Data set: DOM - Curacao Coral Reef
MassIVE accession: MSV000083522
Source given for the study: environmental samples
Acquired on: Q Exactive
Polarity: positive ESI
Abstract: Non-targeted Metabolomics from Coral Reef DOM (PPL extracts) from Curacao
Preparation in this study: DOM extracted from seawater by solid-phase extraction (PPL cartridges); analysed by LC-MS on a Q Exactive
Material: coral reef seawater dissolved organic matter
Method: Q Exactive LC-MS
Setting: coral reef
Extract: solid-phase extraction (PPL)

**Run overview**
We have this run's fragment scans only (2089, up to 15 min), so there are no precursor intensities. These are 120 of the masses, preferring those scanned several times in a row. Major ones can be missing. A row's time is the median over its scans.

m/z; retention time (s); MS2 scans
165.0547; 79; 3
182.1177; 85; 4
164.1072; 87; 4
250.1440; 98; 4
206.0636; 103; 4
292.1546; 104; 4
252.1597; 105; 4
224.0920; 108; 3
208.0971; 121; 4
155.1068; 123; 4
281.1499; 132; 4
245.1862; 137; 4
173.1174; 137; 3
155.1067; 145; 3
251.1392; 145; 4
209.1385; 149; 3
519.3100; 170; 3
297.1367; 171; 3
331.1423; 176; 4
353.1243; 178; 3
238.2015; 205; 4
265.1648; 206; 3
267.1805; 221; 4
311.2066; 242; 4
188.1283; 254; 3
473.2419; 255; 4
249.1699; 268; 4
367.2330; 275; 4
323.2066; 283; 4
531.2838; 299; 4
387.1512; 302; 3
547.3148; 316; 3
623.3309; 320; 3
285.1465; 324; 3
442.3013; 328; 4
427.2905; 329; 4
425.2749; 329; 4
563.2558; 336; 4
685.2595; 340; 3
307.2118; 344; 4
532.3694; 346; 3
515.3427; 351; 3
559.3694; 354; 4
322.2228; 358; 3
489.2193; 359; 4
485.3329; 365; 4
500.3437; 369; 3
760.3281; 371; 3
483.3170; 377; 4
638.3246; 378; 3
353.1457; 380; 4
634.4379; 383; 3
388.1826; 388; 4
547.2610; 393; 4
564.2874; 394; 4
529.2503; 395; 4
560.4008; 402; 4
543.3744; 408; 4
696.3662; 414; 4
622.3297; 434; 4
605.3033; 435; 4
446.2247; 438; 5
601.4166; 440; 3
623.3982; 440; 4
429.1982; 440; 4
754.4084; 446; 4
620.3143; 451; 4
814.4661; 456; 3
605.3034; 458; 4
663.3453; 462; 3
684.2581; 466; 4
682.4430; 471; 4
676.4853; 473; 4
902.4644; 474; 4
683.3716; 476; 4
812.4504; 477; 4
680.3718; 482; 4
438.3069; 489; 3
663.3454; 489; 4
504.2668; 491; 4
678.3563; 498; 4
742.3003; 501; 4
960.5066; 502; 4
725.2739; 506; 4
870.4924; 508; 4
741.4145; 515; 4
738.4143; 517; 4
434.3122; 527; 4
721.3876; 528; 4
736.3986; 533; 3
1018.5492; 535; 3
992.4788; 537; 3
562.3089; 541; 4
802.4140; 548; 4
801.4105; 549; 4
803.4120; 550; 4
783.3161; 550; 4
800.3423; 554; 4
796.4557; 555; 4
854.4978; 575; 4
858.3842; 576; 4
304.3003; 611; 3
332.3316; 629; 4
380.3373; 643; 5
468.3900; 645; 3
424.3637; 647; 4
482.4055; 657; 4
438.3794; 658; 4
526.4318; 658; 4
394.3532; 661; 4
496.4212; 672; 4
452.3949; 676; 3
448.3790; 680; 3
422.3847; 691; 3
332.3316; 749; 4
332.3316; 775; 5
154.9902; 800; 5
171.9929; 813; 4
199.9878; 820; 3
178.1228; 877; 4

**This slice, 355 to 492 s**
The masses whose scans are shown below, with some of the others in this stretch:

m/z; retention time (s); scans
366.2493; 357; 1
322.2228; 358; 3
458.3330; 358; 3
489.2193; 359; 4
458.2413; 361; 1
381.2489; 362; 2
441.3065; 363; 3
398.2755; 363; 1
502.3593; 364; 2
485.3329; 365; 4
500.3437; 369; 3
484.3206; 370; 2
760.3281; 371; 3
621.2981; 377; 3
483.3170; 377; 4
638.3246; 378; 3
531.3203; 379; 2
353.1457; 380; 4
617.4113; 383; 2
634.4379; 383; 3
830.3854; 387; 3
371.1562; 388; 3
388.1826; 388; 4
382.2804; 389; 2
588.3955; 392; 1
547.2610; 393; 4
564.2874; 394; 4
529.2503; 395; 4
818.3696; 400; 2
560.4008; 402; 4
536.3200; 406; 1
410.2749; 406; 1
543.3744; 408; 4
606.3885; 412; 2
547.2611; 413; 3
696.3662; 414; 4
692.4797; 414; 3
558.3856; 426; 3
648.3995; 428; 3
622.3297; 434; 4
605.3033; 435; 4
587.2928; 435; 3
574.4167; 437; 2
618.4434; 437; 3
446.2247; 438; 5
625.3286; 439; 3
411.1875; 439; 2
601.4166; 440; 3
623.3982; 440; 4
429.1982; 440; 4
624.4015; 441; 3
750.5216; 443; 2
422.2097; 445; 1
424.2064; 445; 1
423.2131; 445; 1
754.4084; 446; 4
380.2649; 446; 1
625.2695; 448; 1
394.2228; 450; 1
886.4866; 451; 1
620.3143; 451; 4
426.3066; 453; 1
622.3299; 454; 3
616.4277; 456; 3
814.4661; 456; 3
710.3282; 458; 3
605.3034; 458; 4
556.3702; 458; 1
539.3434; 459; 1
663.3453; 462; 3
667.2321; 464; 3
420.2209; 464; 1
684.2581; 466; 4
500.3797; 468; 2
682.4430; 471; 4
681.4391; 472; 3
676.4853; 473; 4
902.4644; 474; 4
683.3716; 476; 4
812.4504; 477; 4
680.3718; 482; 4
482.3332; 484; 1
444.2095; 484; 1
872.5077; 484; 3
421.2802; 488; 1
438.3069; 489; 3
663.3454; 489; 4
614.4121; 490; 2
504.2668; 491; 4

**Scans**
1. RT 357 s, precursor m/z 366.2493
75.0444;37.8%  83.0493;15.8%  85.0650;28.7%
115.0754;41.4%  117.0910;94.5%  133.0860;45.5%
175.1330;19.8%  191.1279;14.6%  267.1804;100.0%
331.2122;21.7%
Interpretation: Likely formula C17H32O7 ([M+NH4]+, ion C17H36NO7+). Estimated probability 0.99.
Peak assignments:
331.2122 = C17H31O6+ (H2O + NH3 lost)
267.1804 = C12H27O6+ (C5H9NO lost)
191.1279 = C9H19O4+
175.1330 = C9H19O3+
133.0860 = C6H13O3+
117.0910 = C6H13O2+
115.0754 = C6H11O2+
85.0650 = C5H9O+
83.0493 = C5H7O+
75.0444 = C3H7O2+

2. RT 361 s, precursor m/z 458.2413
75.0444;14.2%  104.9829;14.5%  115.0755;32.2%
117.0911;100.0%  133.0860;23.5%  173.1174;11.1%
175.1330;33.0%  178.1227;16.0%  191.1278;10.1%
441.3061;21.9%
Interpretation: Fragments with one fitting formula: 173.1174 C9H17O3+, 133.0860 C6H13O3+, 117.0911 C6H13O2+, 115.0755 C6H11O2+, 75.0444 C3H7O2+. No formula scored well. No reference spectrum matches.

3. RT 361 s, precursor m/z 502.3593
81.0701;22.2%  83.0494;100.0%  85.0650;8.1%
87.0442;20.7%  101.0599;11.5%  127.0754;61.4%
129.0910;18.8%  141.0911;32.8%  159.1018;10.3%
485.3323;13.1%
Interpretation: Likely formula C23H48O10 ([M+NH4]+, ion C23H52NO10+). Estimated probability 0.99.
Peak assignments:
485.3323 = C23H49O10+ (NH3 lost)
159.1018 = C8H15O3+
141.0911 = C8H13O2+
129.0910 = C7H13O2+
127.0754 = C7H11O2+
101.0599 = C5H9O2+
87.0442 = C4H7O2+
85.0650 = C5H9O+
83.0494 = C5H7O+
81.0701 = C6H9+

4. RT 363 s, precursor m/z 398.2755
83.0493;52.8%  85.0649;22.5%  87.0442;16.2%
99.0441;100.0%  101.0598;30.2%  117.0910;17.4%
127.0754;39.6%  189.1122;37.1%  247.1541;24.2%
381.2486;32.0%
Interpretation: Likely formula C18H36O8 ([M+NH4]+, ion C18H40NO8+). Estimated probability 0.95.
Peak assignments:
381.2486 = C18H37O8+ (NH3 lost)
189.1122 = C9H17O4+
127.0754 = C7H11O2+
117.0910 = C6H13O2+
101.0598 = C5H9O2+
99.0441 = C5H7O2+
87.0442 = C4H7O2+
85.0649 = C5H9O+
83.0493 = C5H7O+

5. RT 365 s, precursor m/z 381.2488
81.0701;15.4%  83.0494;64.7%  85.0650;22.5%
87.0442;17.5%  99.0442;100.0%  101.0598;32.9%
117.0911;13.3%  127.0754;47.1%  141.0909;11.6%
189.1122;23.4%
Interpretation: Comes out with scan 4, and together they fit one molecule, C18H36O8, as [M+NH4]+ there and [M+H]+ here. The ion is then C18H37O8+.
Peak assignments:
189.1122 = C9H17O4+
141.0909 = C8H13O2+
127.0754 = C7H11O2+
117.0911 = C6H13O2+
101.0598 = C5H9O2+
99.0442 = C5H7O2+
87.0442 = C4H7O2+
85.0650 = C5H9O+
83.0494 = C5H7O+
81.0701 = C6H9+

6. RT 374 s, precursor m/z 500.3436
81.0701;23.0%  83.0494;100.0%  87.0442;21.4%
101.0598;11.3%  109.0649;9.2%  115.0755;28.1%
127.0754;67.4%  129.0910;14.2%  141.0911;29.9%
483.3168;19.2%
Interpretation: Likely formula C23H46O10 ([M+NH4]+, ion C23H50NO10+). Estimated probability 0.92.
Peak assignments:
483.3168 = C23H47O10+ (NH3 lost)
141.0911 = C8H13O2+
129.0910 = C7H13O2+
127.0754 = C7H11O2+
115.0755 = C6H11O2+
109.0649 = C7H9O+
101.0598 = C5H9O2+
87.0442 = C4H7O2+
83.0494 = C5H7O+
81.0701 = C6H9+

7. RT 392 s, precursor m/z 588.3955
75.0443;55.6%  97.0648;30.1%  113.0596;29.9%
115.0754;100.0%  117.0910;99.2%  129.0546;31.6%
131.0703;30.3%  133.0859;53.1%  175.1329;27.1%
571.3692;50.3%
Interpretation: Likely formula C27H54O12 ([M+NH4]+, ion C27H58NO12+). Estimated probability 0.99.
Peak assignments:
571.3692 = C27H55O12+ (NH3 lost)
175.1329 = C9H19O3+
133.0859 = C6H13O3+
131.0703 = C6H11O3+
129.0546 = C6H9O3+
117.0910 = C6H13O2+
115.0754 = C6H11O2+
113.0596 = C6H9O2+
97.0648 = C6H9O+
75.0443 = C3H7O2+

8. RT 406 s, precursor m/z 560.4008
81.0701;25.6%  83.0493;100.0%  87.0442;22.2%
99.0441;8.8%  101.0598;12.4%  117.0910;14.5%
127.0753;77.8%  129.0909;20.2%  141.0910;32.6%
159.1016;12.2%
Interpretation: Likely formula C26H54O11 ([M+NH4]+, ion C26H58NO11+). Estimated probability 0.96.
Peak assignments:
159.1016 = C8H15O3+
141.0910 = C8H13O2+
129.0909 = C7H13O2+
127.0753 = C7H11O2+
117.0910 = C6H13O2+
101.0598 = C5H9O2+
99.0441 = C5H7O2+
87.0442 = C4H7O2+
83.0493 = C5H7O+
81.0701 = C6H9+

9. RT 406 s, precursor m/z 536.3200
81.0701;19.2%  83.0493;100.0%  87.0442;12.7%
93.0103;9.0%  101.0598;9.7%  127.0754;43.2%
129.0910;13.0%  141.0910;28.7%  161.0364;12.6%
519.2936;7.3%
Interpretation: Fragments with one fitting formula: 141.0910 C8H13O2+, 129.0910 C7H13O2+, 127.0754 C7H11O2+, 101.0598 C5H9O2+, 87.0442 C4H7O2+, 83.0493 C5H7O+, 81.0701 C6H9+. Ranked ion formulas (unconfirmed): C27H47NNaO8+ 0.38. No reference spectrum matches.

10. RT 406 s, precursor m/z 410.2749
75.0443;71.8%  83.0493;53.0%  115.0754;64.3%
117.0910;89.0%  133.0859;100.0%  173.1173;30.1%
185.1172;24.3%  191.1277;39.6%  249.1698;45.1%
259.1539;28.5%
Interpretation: Likely formula C19H36O8 ([M+NH4]+, ion C19H40NO8+). Estimated probability 0.98.
Peak assignments:
249.1698 = C12H25O5+
191.1277 = C9H19O4+
185.1172 = C10H17O3+
173.1173 = C9H17O3+
133.0859 = C6H13O3+
117.0910 = C6H13O2+
115.0754 = C6H11O2+
83.0493 = C5H7O+
75.0443 = C3H7O2+

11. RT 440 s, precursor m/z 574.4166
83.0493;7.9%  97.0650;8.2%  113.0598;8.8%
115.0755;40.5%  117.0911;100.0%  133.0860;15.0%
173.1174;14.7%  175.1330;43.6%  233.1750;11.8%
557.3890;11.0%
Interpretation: Likely formula C27H56O11 ([M+NH4]+, ion C27H60NO11+). Estimated probability 0.94.
Peak assignments:
557.3890 = C27H57O11+ (NH3 lost)
233.1750 = C12H25O4+
175.1330 = C9H19O3+
173.1174 = C9H17O3+
133.0860 = C6H13O3+
117.0911 = C6H13O2+
115.0755 = C6H11O2+
113.0598 = C6H9O2+
97.0650 = C6H9O+
83.0493 = C5H7O+

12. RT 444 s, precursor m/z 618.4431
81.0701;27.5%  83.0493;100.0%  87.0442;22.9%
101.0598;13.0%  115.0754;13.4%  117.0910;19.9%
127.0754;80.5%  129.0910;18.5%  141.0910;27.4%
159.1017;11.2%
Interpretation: Likely formula C29H60O12 ([M+NH4]+, ion C29H64NO12+). Estimated probability 0.95.
Peak assignments:
159.1017 = C8H15O3+
141.0910 = C8H13O2+
129.0910 = C7H13O2+
127.0754 = C7H11O2+
117.0910 = C6H13O2+
115.0754 = C6H11O2+
101.0598 = C5H9O2+
87.0442 = C4H7O2+
83.0493 = C5H7O+
81.0701 = C6H9+

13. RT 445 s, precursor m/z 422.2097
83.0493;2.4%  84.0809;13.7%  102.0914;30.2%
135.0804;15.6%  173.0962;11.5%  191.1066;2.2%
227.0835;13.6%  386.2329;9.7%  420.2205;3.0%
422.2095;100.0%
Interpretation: Likely formula C23H32ClNO4 ([M+H]+, ion C23H33ClNO4+). Estimated probability 0.99. Likely class: Benzene and substituted derivatives.
Peak assignments:
422.2095 = C23H33ClNO4+ precursor
386.2329 = C23H32NO4+ (HCl lost)
227.0835 = C12H16ClO2+
191.1066 = C12H15O2+
173.0962 = C12H13O+
135.0804 = C9H11O+
102.0914 = C5H12NO+
84.0809 = C5H10N+
83.0493 = C5H7O+
Candidates for C23H32ClNO4 [M+H]+, with the chance of each:
0.12 CN(C)CC(O)COc1ccc(C(C)(C)c2ccc(OCC(O)CCl)cc2)cc1 (in silico)
0.07 CCNCC(O)COc1ccc(C(C)(C)c2ccc(OCC(O)CCl)cc2)cc1 (in silico)
0.81 not listed

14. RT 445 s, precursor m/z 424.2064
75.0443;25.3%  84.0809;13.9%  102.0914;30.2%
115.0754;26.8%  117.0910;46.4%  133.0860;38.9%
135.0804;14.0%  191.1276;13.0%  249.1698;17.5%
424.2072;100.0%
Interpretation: Ion formula probably C23H33ClNO4+. The selected precursor is its M+2 isotope peak. Estimated probability 0.68.

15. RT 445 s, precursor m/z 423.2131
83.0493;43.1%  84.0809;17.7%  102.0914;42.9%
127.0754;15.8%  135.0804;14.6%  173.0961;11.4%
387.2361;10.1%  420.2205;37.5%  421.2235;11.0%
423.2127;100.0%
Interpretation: Likely formula C23H32ClNO4 ([M+H]+, ion C23H33ClNO4+). Estimated probability 0.89. Likely class: Benzene and substituted derivatives. The selected precursor is its M+1 isotope peak.

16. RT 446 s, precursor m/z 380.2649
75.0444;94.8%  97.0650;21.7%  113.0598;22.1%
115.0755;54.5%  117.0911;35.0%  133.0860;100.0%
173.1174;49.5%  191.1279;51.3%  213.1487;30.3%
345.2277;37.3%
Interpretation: Likely formula C18H34O7 ([M+NH4]+, ion C18H38NO7+). Estimated probability 0.98.
Peak assignments:
345.2277 = C18H33O6+ (H2O + NH3 lost)
191.1279 = C9H19O4+
173.1174 = C9H17O3+
133.0860 = C6H13O3+
117.0911 = C6H13O2+
115.0755 = C6H11O2+
113.0598 = C6H9O2+
97.0650 = C6H9O+
75.0444 = C3H7O2+

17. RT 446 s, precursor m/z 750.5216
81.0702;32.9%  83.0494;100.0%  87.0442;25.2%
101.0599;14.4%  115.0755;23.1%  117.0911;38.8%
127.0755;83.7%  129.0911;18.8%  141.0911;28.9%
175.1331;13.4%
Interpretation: Fragments with one fitting formula: 141.0911 C8H13O2+, 129.0911 C7H13O2+, 127.0755 C7H11O2+, 117.0911 C6H13O2+, 115.0755 C6H11O2+, 101.0599 C5H9O2+, 87.0442 C4H7O2+, 83.0494 C5H7O+, 81.0702 C6H9+. Ranked ion formulas (unconfirmed): C48H68N3O4+ 0.40. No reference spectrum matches.

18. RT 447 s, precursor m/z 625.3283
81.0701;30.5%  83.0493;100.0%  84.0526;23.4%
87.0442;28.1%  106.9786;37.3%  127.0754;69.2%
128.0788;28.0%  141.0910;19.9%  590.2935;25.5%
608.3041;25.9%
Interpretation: Fragments with one fitting formula: 141.0910 C8H13O2+, 127.0754 C7H11O2+, 87.0442 C4H7O2+, 83.0493 C5H7O+, 81.0701 C6H9+. No formula scored well. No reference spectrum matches.

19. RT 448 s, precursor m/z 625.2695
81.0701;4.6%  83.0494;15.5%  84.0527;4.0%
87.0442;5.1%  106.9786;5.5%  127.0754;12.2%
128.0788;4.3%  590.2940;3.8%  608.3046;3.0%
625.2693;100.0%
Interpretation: Fragments with one fitting formula: 127.0754 C7H11O2+, 87.0442 C4H7O2+, 83.0494 C5H7O+, 81.0701 C6H9+. No formula scored well. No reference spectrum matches.

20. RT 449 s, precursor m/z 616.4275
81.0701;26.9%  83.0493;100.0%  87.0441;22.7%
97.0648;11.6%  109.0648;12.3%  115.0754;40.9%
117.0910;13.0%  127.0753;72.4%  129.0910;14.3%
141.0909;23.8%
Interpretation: Likely formula C29H58O12 ([M+NH4]+, ion C29H62NO12+). Estimated probability 0.95.
Peak assignments:
141.0909 = C8H13O2+
129.0910 = C7H13O2+
127.0753 = C7H11O2+
117.0910 = C6H13O2+
115.0754 = C6H11O2+
109.0648 = C7H9O+
97.0648 = C6H9O+
87.0441 = C4H7O2+
83.0493 = C5H7O+
81.0701 = C6H9+

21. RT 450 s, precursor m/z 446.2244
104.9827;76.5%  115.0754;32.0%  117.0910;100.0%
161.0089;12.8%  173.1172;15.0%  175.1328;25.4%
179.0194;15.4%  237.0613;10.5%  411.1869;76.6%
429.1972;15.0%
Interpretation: Ion formula probably C18H40NO7S2+. Estimated probability 0.79.
Peak assignments:
429.1972 = C18H37O7S2+ (NH3 lost)
411.1869 = C18H35O6S2+ (H2O + NH3 lost)
237.0613 = C9H17O3S2+
175.1328 = C9H19O3+
173.1172 = C9H17O3+
117.0910 = C6H13O2+
115.0754 = C6H11O2+

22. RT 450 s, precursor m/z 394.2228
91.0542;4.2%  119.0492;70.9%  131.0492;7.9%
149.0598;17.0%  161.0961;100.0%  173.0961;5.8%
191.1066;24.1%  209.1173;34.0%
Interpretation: The ion is C21H32NO6+. Estimated probability 0.99. Likely class: Benzene and substituted derivatives.
Peak assignments:
209.1173 = C12H17O3+
191.1066 = C12H15O2+
173.0961 = C12H13O+
161.0961 = C11H13O+
149.0598 = C9H9O2+
131.0492 = C9H7O+
119.0492 = C8H7O+
91.0542 = C7H7+

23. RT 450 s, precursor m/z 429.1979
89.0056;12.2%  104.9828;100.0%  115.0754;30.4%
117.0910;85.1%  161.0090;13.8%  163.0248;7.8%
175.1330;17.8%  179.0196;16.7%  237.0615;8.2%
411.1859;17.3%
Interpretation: Ion formula probably C18H37O7S2+. This ion alone may not settle the call. Estimated probability 0.76.
Peak assignments:
411.1859 = C18H35O6S2+ (H2O lost)
237.0615 = C9H17O3S2+
175.1330 = C9H19O3+
163.0248 = C6H11OS2+
117.0910 = C6H13O2+
115.0754 = C6H11O2+
89.0056 = C3H5OS+

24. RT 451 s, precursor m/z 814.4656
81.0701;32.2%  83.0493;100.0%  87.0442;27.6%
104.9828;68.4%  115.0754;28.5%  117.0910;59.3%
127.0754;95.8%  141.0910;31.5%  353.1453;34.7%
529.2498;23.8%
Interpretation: Fragments with one fitting formula: 141.0910 C8H13O2+, 127.0754 C7H11O2+, 117.0910 C6H13O2+, 115.0754 C6H11O2+, 87.0442 C4H7O2+, 83.0493 C5H7O+, 81.0701 C6H9+. No formula scored well. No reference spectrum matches.

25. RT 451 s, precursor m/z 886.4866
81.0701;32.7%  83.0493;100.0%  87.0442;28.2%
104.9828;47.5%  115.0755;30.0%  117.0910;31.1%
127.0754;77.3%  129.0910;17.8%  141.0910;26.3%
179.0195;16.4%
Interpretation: Fragments with one fitting formula: 141.0910 C8H13O2+, 129.0910 C7H13O2+, 127.0754 C7H11O2+, 117.0910 C6H13O2+, 115.0755 C6H11O2+, 87.0442 C4H7O2+, 83.0493 C5H7O+, 81.0701 C6H9+. No formula scored well. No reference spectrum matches.

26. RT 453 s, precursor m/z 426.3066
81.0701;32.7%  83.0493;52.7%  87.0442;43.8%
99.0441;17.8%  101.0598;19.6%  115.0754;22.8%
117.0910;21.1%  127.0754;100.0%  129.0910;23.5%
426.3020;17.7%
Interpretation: Ion formula probably C20H44NO8+. Estimated probability 0.65.
Peak assignments:
426.3020 = C20H44NO8+ precursor
129.0910 = C7H13O2+
127.0754 = C7H11O2+
117.0910 = C6H13O2+
115.0754 = C6H11O2+
101.0598 = C5H9O2+
99.0441 = C5H7O2+
87.0442 = C4H7O2+
83.0493 = C5H7O+
81.0701 = C6H9+

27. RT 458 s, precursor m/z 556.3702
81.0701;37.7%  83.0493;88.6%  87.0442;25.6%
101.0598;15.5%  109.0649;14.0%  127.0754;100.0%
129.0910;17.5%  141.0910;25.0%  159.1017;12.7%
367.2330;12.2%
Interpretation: Likely formula C26H50O11 ([M+NH4]+, ion C26H54NO11+). Estimated probability 0.96.
Peak assignments:
367.2330 = C17H35O8+
159.1017 = C8H15O3+
141.0910 = C8H13O2+
129.0910 = C7H13O2+
127.0754 = C7H11O2+
109.0649 = C7H9O+
101.0598 = C5H9O2+
87.0442 = C4H7O2+
83.0493 = C5H7O+
81.0701 = C6H9+

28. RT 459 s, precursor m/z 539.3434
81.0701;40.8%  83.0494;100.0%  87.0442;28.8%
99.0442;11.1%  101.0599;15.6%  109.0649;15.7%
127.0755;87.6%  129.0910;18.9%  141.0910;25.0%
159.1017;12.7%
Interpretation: Elutes with scan 27, and the two masses fit one molecule, C26H50O11, as [M+NH4]+ there and [M+H]+ here. That would make the ion C26H51O11+.
Peak assignments:
159.1017 = C8H15O3+
141.0910 = C8H13O2+
129.0910 = C7H13O2+
127.0755 = C7H11O2+
109.0649 = C7H9O+
101.0599 = C5H9O2+
99.0442 = C5H7O2+
87.0442 = C4H7O2+
83.0494 = C5H7O+
81.0701 = C6H9+

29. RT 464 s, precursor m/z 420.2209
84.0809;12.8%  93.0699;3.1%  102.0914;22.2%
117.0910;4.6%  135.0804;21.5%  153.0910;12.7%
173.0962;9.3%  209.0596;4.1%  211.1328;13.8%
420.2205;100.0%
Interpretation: Ion formula probably C23H34NO4S+. Estimated probability 0.59.
Peak assignments:
420.2205 = C23H34NO4S+ precursor
211.1328 = C12H19O3+
209.0596 = C14H9O2+
173.0962 = C12H13O+
153.0910 = C9H13O2+
135.0804 = C9H11O+
117.0910 = C6H13O2+
102.0914 = C5H12NO+
93.0699 = C7H9+
84.0809 = C5H10N+

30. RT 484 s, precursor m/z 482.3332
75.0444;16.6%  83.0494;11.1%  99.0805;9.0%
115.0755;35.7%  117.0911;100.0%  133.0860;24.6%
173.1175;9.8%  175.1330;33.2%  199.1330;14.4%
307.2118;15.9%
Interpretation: Likely formula C23H44O9 ([M+NH4]+, ion C23H48NO9+). Estimated probability 0.98.
Peak assignments:
307.2118 = C15H31O6+
199.1330 = C11H19O3+
175.1330 = C9H19O3+
173.1175 = C9H17O3+
133.0860 = C6H13O3+
117.0911 = C6H13O2+
115.0755 = C6H11O2+
99.0805 = C6H11O+
83.0494 = C5H7O+
75.0444 = C3H7O2+

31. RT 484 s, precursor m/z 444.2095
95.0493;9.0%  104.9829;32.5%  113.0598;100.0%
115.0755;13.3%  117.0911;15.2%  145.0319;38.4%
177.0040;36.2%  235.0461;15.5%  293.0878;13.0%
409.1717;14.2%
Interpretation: Precursor loses H2O + NH3 to 409.1717. Fragments with one fitting formula: 117.0911 C6H13O2+, 115.0755 C6H11O2+, 113.0598 C6H9O2+, 95.0493 C6H7O+. No formula scored well. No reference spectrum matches.

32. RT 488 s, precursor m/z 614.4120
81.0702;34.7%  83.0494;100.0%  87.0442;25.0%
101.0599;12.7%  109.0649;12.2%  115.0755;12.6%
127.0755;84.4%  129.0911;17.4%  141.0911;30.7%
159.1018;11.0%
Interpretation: Likely formula C29H56O12 ([M+NH4]+, ion C29H60NO12+). Estimated probability 0.98.
Peak assignments:
159.1018 = C8H15O3+
141.0911 = C8H13O2+
129.0911 = C7H13O2+
127.0755 = C7H11O2+
115.0755 = C6H11O2+
109.0649 = C7H9O+
101.0599 = C5H9O2+
87.0442 = C4H7O2+
83.0494 = C5H7O+
81.0702 = C6H9+

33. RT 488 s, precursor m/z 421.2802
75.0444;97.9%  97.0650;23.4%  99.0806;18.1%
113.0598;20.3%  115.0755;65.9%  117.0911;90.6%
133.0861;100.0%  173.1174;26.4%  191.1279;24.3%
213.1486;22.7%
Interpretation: Likely formula C21H40O8 ([M+H]+, ion C21H41O8+). Estimated probability 0.73.
Peak assignments:
213.1486 = C12H21O3+
191.1279 = C9H19O4+
173.1174 = C9H17O3+
133.0861 = C6H13O3+
117.0911 = C6H13O2+
115.0755 = C6H11O2+
113.0598 = C6H9O2+
99.0806 = C6H11O+
97.0650 = C6H9O+
75.0444 = C3H7O2+

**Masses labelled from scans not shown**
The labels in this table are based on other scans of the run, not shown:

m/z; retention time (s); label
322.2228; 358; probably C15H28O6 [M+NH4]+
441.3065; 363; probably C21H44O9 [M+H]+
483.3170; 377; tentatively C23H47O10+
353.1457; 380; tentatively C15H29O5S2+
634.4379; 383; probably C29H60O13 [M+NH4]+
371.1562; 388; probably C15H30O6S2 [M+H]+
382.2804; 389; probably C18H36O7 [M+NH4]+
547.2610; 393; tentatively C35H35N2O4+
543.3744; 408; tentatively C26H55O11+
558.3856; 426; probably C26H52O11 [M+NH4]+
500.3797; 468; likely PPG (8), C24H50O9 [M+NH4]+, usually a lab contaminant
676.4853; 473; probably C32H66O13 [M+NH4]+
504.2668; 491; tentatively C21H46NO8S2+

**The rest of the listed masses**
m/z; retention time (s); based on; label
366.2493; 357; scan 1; probably C17H32O7 [M+NH4]+
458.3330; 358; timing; probably [M+NH4]+ of the molecule that gives 441.3065 (C21H44O9)
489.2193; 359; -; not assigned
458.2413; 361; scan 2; not assigned
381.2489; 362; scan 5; probably C18H36O8 [M+H]+
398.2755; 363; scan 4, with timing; probably [M+NH4]+ of the molecule that gives 381.2489 (C18H36O8)
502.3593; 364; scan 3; probably C23H48O10 [M+NH4]+
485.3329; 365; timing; probably [M+H]+ of the molecule that gives 502.3593 (C23H48O10)
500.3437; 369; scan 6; probably C23H46O10 [M+NH4]+
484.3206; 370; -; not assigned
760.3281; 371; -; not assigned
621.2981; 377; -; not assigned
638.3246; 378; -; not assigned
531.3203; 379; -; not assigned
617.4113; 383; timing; probably [M+H]+ of the molecule that gives 634.4379 (C29H60O13)
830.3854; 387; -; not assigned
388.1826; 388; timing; probably [M+NH4]+ of the molecule that gives 371.1562 (C15H30O6S2)
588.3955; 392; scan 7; probably C27H54O12 [M+NH4]+
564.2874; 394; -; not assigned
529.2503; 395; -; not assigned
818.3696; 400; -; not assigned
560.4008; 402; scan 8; probably C26H54O11 [M+NH4]+
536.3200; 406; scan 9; not assigned
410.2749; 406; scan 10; probably C19H36O8 [M+NH4]+
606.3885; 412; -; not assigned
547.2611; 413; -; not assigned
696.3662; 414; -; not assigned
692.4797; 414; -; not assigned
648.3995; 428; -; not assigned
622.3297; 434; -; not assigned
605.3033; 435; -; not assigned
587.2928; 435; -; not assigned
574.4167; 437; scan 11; probably C27H56O11 [M+NH4]+
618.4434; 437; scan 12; probably C29H60O12 [M+NH4]+
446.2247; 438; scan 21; tentatively C18H40NO7S2+
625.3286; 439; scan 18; not assigned
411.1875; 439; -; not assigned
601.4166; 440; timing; probably [M+H]+ of the molecule that gives 618.4434 (C29H60O12)
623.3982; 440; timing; probably [M+Na]+ of the molecule that gives 618.4434 (C29H60O12)
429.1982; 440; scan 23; tentatively C18H37O7S2+
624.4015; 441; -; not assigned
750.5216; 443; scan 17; not assigned
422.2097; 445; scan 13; probably C23H32ClNO4 [M+H]+
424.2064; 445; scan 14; perhaps an isotope peak of C23H33ClNO4+
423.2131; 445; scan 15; perhaps an isotope peak of C23H33ClNO4+
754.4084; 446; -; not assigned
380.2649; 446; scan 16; probably C18H34O7 [M+NH4]+
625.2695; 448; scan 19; not assigned
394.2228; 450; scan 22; C21H32NO6+
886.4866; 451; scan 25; not assigned
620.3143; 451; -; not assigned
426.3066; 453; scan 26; tentatively C20H44NO8+
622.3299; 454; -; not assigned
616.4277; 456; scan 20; probably C29H58O12 [M+NH4]+
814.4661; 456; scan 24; not assigned
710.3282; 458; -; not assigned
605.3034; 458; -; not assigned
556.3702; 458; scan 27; probably C26H50O11 [M+NH4]+
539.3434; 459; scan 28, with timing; probably [M+H]+ of the molecule that gives 556.3702 (C26H50O11)
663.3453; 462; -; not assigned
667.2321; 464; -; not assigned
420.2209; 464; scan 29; tentatively C23H34NO4S+
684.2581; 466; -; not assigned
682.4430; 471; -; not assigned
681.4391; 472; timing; probably [M+Na]+ of the molecule that gives 676.4853 (C32H66O13)
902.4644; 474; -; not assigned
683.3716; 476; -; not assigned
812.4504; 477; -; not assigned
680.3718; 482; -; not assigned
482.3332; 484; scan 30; probably C23H44O9 [M+NH4]+
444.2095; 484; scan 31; not assigned
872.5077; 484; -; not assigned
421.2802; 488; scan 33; probably C21H40O8 [M+H]+
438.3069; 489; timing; probably [M+NH4]+ of the molecule that gives 421.2802 (C21H40O8)
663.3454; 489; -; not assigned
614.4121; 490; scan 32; probably C29H56O12 [M+NH4]+

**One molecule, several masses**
- At 362 s, 2 masses probably come from one molecule, C18H36O8: 381.2489 [M+H]+ and 398.2755 [M+NH4]+.
- At 363 s, 2 masses probably come from one molecule, C21H44O9: 441.3065 [M+H]+ and 458.3330 [M+NH4]+.
- At 364 s, 2 masses probably come from one molecule, C23H48O10: 502.3593 [M+NH4]+ and 485.3329 [M+H]+.
- At 383 s, 2 masses probably come from one molecule, C29H60O13: 634.4379 [M+NH4]+ and 617.4113 [M+H]+.
- At 388 s, 2 masses probably come from one molecule, C15H30O6S2: 371.1562 [M+H]+ and 388.1826 [M+NH4]+.
- At 437 s, 3 masses probably come from one molecule, C29H60O12: 618.4434 [M+NH4]+, 601.4166 [M+H]+ and 623.3982 [M+Na]+.
- At 458 s, 2 masses probably come from one molecule, C26H50O11: 556.3702 [M+NH4]+ and 539.3434 [M+H]+.
- At 473 s, 2 masses probably come from one molecule, C32H66O13: 676.4853 [M+NH4]+ and 681.4391 [M+Na]+.
- At 488 s, 2 masses probably come from one molecule, C21H40O8: 421.2802 [M+H]+ and 438.3069 [M+NH4]+.